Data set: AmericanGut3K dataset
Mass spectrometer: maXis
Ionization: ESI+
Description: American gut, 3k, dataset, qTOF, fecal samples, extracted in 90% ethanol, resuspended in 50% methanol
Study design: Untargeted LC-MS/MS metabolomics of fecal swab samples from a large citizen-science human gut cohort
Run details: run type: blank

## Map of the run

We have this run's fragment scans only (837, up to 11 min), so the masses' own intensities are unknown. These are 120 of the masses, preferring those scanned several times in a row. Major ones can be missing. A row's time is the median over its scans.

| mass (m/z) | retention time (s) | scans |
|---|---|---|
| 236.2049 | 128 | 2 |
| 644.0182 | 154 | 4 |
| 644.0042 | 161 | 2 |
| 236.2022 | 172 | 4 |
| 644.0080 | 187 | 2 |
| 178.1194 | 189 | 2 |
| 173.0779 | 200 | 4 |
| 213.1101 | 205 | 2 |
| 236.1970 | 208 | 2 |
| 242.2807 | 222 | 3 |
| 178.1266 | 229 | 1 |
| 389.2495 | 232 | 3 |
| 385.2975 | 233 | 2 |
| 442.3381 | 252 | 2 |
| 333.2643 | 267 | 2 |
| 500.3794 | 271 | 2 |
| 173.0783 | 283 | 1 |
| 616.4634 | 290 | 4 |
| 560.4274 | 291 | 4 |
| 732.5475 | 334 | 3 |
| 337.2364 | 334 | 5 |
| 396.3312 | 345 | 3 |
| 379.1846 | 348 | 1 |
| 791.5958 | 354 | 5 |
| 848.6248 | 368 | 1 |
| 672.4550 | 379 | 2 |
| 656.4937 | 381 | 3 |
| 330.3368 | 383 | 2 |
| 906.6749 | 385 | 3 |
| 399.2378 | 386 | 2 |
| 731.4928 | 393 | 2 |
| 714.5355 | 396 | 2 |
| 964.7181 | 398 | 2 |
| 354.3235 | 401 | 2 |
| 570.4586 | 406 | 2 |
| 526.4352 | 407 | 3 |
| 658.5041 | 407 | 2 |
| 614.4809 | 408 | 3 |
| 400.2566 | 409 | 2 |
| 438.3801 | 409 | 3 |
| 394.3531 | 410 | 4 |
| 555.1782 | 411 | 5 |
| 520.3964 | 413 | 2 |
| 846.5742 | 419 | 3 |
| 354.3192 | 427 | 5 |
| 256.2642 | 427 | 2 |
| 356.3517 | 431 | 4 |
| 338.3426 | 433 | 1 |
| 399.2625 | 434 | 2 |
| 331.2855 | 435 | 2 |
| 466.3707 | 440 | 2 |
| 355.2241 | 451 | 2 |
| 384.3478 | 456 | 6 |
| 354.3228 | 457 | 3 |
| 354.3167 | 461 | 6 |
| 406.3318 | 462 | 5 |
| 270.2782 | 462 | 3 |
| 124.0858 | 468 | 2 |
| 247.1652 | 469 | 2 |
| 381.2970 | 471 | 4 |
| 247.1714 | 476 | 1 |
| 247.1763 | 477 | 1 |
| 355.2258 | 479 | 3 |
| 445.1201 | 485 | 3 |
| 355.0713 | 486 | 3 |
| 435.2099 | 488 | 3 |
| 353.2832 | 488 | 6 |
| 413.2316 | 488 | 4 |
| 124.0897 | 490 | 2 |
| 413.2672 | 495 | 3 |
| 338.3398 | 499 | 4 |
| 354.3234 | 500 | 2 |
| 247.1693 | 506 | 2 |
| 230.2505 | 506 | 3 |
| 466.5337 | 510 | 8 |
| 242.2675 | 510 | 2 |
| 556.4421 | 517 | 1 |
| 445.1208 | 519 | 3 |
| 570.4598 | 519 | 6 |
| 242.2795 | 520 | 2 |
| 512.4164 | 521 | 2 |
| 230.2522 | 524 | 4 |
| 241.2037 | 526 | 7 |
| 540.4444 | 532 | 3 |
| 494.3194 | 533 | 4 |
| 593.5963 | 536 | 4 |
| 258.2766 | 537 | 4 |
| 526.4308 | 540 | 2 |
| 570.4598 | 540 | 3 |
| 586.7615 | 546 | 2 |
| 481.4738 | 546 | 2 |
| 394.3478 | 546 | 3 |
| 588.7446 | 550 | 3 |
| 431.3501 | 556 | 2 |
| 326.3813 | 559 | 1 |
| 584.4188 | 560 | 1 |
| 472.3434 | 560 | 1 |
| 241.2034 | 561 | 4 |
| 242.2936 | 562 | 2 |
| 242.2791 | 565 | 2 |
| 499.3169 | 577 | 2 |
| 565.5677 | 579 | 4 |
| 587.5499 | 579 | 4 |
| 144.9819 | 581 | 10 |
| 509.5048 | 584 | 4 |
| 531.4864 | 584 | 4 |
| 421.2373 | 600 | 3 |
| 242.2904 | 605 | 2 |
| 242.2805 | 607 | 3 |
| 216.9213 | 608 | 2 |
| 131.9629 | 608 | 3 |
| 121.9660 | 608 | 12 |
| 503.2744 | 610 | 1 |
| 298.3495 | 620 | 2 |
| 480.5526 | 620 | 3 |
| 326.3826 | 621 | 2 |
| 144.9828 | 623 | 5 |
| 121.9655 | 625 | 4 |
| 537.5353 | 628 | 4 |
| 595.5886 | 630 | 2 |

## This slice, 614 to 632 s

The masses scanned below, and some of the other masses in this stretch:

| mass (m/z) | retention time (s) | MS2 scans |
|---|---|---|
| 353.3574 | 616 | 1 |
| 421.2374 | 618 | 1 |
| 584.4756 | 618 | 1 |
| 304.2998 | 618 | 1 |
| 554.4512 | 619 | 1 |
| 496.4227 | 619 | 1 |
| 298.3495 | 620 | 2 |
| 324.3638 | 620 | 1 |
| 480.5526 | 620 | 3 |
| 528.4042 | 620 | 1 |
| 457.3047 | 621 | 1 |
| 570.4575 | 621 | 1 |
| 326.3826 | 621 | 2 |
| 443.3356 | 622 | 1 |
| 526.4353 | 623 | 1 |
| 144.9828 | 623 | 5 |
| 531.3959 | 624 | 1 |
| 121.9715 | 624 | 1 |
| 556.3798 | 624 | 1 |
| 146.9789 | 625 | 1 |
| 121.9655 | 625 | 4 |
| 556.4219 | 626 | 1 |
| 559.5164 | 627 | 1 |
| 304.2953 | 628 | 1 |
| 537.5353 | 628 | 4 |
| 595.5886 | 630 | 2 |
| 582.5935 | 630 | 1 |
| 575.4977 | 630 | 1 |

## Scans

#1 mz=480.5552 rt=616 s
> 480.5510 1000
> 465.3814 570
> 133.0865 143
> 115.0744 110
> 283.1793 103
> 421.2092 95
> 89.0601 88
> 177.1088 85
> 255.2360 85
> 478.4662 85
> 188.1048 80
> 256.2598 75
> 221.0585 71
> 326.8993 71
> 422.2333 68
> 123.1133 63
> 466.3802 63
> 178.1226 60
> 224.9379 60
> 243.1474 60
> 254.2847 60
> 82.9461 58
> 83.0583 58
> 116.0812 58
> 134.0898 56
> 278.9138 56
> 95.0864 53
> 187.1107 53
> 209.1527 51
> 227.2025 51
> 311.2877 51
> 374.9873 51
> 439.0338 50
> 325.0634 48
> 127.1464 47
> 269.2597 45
Fragments with one fitting formula: 133.0865 C6H13O3+, 116.0812 C4H10N3O+, 95.0864 C7H11+, 89.0601 C4H9O2+. Often a marker: 133.0865 (polyethylene glycol unit), 89.0601 (polyethylene glycol unit); isomers are possible. No confident formula. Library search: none.

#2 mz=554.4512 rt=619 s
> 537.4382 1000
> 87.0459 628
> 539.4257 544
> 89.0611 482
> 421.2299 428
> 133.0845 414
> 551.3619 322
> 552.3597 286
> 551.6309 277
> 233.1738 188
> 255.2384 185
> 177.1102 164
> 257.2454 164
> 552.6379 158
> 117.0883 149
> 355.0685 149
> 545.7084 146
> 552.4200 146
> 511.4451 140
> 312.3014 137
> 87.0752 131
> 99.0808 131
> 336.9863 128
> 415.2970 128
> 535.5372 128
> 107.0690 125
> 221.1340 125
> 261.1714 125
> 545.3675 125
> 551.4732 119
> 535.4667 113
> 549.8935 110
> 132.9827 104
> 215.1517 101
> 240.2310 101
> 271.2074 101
Mass differences fit HNCO to 511.4451. Fragments with one fitting formula: 107.0690 C4H11O3+, 99.0808 C6H11O+. No confident formula. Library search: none.

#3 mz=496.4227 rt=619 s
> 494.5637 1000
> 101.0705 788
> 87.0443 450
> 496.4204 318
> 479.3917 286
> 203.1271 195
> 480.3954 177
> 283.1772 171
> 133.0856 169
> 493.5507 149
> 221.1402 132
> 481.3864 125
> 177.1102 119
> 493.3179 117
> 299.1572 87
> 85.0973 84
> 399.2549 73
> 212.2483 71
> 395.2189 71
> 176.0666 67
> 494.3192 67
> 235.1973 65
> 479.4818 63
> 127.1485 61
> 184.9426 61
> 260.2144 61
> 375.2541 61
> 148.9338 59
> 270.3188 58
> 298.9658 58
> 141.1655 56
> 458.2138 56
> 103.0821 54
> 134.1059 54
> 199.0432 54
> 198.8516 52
Fragments with one fitting formula: 127.1485 C9H19+, 101.0705 C4H9N2O+, 87.0443 C4H7O2+. No confident formula. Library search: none.

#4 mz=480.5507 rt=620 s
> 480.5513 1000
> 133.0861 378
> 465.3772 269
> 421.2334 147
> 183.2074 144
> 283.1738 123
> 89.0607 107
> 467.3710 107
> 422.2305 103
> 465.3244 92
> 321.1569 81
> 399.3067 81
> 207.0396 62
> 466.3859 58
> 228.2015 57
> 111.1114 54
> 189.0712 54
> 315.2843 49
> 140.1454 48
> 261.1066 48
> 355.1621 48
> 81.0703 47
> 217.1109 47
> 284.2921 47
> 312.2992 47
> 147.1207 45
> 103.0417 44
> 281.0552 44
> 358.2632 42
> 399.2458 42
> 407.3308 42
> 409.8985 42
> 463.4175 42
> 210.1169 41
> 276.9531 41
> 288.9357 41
Fragments with one fitting formula: 133.0861 C6H13O3+, 81.0703 C6H9+. Often a marker: 133.0861 (polyethylene glycol unit); isomers are possible. No confident formula. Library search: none.

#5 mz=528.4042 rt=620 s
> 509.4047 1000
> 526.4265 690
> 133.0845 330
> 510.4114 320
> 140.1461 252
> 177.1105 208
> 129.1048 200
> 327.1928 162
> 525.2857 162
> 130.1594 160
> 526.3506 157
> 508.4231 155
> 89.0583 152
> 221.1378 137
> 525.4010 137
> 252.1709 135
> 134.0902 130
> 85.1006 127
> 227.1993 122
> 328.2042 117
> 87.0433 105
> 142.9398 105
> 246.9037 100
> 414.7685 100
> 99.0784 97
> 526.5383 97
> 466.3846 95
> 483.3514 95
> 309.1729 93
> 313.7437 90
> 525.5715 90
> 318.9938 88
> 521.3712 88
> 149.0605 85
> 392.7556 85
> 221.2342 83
Fragments with one fitting formula: 130.1594 C8H20N+, 87.0433 C4H7O2+, 85.1006 C6H13+. No confident formula. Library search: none.

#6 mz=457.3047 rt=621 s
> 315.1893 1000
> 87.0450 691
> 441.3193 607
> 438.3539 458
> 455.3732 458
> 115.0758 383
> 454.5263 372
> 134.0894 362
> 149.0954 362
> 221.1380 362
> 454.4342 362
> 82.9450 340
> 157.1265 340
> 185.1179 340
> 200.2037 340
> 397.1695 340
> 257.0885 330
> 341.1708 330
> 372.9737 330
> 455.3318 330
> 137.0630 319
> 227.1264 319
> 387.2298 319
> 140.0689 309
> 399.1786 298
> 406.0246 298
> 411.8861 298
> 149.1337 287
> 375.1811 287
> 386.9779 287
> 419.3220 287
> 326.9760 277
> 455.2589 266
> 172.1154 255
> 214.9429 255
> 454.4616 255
Fragments with one fitting formula: 115.0758 C6H11O2+. No confident formula. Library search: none.

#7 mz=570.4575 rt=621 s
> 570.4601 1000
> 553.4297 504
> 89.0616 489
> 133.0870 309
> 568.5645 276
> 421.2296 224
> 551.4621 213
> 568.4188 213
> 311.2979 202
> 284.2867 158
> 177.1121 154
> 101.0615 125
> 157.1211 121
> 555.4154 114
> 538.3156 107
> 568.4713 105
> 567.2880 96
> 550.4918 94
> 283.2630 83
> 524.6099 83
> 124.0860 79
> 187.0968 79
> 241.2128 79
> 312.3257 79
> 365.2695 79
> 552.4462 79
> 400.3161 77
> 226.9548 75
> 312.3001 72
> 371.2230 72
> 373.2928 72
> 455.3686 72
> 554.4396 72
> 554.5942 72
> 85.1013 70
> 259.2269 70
Ion formula probably C29H64NO9+.

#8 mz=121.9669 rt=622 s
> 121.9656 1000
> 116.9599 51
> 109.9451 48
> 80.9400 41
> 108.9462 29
Likely inorganic or metal-containing ion. This scan alone may not settle the call.

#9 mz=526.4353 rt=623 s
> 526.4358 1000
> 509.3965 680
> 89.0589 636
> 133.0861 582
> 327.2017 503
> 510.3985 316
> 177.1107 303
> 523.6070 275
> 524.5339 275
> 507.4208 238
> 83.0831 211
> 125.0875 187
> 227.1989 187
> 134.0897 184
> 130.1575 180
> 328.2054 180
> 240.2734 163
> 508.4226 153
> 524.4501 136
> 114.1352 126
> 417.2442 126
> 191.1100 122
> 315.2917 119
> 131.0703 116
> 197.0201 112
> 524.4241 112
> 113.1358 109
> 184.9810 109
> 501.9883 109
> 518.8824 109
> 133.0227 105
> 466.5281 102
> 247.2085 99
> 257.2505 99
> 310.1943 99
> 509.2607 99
Mass differences fit H2O to 508.4226. Fragments with one fitting formula: 133.0861 C6H13O3+, 131.0703 C6H11O3+, 89.0589 C4H9O2+. Often a marker: 133.0861 (polyethylene glycol unit), 89.0589 (polyethylene glycol unit); isomers are possible. No confident formula. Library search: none.

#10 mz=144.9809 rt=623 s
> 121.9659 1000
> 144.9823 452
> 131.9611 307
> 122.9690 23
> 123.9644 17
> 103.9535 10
Likely inorganic or metal-containing ion.

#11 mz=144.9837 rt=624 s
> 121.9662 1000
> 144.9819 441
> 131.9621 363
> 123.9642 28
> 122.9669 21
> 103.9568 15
Ion formula probably C5H2N2NaS+. This scan alone may not settle the call. Some main peaks are unassigned, so the spectrum may be mixed.

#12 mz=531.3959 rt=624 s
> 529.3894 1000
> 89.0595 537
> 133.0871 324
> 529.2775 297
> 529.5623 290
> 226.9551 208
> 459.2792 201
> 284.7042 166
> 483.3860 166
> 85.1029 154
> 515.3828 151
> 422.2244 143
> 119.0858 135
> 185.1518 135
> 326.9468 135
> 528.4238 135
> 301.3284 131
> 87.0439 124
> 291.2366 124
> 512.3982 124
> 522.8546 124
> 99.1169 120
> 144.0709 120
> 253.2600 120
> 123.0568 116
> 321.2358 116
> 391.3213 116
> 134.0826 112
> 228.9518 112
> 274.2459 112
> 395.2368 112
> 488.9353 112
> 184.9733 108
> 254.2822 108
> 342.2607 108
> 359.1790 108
Fragments with one fitting formula: 119.0858 C9H11+, 99.1169 C7H15+, 89.0595 C4H9O2+, 87.0439 C4H7O2+. Often a marker: 89.0595 (polyethylene glycol unit); isomers are possible. No confident formula. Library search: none.

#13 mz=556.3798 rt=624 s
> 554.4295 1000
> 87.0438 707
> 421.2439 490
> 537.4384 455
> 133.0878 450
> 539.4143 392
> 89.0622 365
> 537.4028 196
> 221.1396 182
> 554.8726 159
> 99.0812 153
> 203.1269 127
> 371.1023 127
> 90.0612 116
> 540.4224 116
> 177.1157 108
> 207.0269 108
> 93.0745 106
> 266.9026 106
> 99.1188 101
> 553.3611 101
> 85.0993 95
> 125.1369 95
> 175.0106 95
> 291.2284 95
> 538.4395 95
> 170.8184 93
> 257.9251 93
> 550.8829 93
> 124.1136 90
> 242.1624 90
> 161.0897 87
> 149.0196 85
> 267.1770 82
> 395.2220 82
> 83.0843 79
Fragments with one fitting formula: 99.0812 C6H11O+, 87.0438 C4H7O2+, 83.0843 C6H11+. No confident formula. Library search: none.

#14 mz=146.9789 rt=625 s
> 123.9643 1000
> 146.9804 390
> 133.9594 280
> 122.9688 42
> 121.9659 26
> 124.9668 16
Likely inorganic or metal-containing ion.

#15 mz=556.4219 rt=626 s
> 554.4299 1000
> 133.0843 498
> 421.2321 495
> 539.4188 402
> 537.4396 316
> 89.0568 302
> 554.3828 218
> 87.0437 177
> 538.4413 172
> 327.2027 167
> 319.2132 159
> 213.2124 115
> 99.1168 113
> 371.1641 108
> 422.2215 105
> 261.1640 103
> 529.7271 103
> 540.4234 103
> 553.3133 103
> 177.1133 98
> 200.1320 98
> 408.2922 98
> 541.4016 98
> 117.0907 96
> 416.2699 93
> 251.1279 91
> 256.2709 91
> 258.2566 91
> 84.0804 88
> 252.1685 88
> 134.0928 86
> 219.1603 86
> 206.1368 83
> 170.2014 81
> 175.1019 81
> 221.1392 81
Ion formula probably C31H58NO7+. Some main peaks are unassigned, so the spectrum may be mixed.

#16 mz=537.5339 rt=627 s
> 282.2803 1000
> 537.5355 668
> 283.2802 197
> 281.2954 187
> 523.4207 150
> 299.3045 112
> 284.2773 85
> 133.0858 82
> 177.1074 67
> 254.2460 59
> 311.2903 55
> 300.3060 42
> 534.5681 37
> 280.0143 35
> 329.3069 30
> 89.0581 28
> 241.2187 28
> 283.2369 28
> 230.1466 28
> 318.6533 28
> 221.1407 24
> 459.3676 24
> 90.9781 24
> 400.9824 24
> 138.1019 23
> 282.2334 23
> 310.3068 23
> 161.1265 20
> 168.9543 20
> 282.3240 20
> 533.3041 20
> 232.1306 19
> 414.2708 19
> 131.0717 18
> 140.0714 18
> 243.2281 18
Tentatively N-[2-(hexadecanoylamino)ethyl]hexadecanamide, CCCCCCCCCCCCCCCC(=O)NCCNC(=O)CCCCCCCCCCCCCCC or a related isomer (C34H68N2O2, [M+H]+). Class: Fatty Acyls. This scan alone may not settle the call.
Peak formulas, by exact mass: 254.2460 C16H32NO+; 281.2954 C18H37N2+; 282.2803 C18H36NO+; 299.3045 C18H39N2O+; 537.5355 C34H69N2O2+ precursor

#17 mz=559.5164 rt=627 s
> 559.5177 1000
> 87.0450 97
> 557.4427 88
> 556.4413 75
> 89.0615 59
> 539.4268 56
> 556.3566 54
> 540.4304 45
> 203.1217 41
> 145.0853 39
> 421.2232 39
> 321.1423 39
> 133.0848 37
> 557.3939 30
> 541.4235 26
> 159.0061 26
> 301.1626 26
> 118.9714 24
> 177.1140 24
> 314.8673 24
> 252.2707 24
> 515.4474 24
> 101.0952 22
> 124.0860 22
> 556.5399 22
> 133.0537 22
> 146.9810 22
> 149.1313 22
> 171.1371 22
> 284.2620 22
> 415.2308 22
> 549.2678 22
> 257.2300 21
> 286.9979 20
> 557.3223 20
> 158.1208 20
Appears at about the same time as scan 16, and the two masses fit one molecule, C34H68N2O2, as [M+H]+ there and [M+Na]+ here. That would make the ion C34H68N2NaO2+.

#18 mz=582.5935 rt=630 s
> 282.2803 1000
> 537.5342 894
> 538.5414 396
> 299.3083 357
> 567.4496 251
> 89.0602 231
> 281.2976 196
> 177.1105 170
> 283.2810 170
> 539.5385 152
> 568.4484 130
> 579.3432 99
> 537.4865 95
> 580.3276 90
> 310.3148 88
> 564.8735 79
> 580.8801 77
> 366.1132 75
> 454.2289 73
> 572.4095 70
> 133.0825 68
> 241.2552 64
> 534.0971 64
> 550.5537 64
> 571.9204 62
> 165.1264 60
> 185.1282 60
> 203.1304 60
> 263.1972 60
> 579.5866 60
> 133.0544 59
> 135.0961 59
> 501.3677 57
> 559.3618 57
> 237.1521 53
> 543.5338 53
Tentatively N-[2-(hexadecanoylamino)ethyl]octadecanamide, CCCCCCCCCCCCCCCCCC(=O)NCCNC(=O)CCCCCCCCCCCCCCC or a related isomer (C36H72N2O2, [M+NH4]+). This scan alone may not settle the call.
Peak formulas, by exact mass: 165.1264 C11H17O+; 185.1282 C9H17N2O2+; 282.2803 C18H36NO+; 537.5342 C34H69N2O2+ loss of C2H7N

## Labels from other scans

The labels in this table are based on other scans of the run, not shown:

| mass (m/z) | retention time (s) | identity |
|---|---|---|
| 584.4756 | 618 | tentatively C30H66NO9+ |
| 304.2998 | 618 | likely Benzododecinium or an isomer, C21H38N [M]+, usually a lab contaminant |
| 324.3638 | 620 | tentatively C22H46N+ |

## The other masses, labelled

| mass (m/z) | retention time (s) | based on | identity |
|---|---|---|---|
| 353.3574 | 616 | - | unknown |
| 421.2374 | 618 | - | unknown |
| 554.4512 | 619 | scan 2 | unknown |
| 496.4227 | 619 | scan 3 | unknown |
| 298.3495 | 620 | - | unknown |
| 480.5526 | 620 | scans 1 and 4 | unknown |
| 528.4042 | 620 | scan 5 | unknown |
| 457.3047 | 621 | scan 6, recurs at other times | unknown (perhaps background, or a peak's tail) |
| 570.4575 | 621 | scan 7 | tentatively C29H64NO9+ |
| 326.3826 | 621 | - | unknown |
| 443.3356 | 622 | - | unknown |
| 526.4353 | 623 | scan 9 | unknown |
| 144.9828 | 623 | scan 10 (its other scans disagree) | probably an inorganic or metal-containing ion |
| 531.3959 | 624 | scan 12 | unknown |
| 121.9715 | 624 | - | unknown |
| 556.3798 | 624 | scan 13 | unknown |
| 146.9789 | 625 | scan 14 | probably an inorganic or metal-containing ion |
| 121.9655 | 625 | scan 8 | probably an inorganic or metal-containing ion |
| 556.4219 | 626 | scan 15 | tentatively C31H58NO7+ (the spectrum may be mixed) |
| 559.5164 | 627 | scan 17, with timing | probably [M+Na]+ of the molecule that gives 537.5353 (tentatively N-[2-(hexadecanoylamino)ethyl]hexadecanamide or an isomer), usually a lab contaminant |
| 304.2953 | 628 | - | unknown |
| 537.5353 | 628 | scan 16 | tentatively N-[2-(hexadecanoylamino)ethyl]hexadecanamide or an isomer, C34H68N2O2 [M+H]+, usually a lab contaminant |
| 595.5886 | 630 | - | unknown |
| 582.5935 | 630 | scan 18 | tentatively N-[2-(hexadecanoylamino)ethyl]octadecanamide or an isomer, C36H72N2O2 [M+NH4]+, usually a lab contaminant |
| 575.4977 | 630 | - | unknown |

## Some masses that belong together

- At 628 s, 2 masses probably come from one molecule, tentatively N-[2-(hexadecanoylamino)ethyl]hexadecanamide or an isomer (C34H68N2O2), usually a lab contaminant: 537.5353 [M+H]+ and 559.5164 [M+Na]+.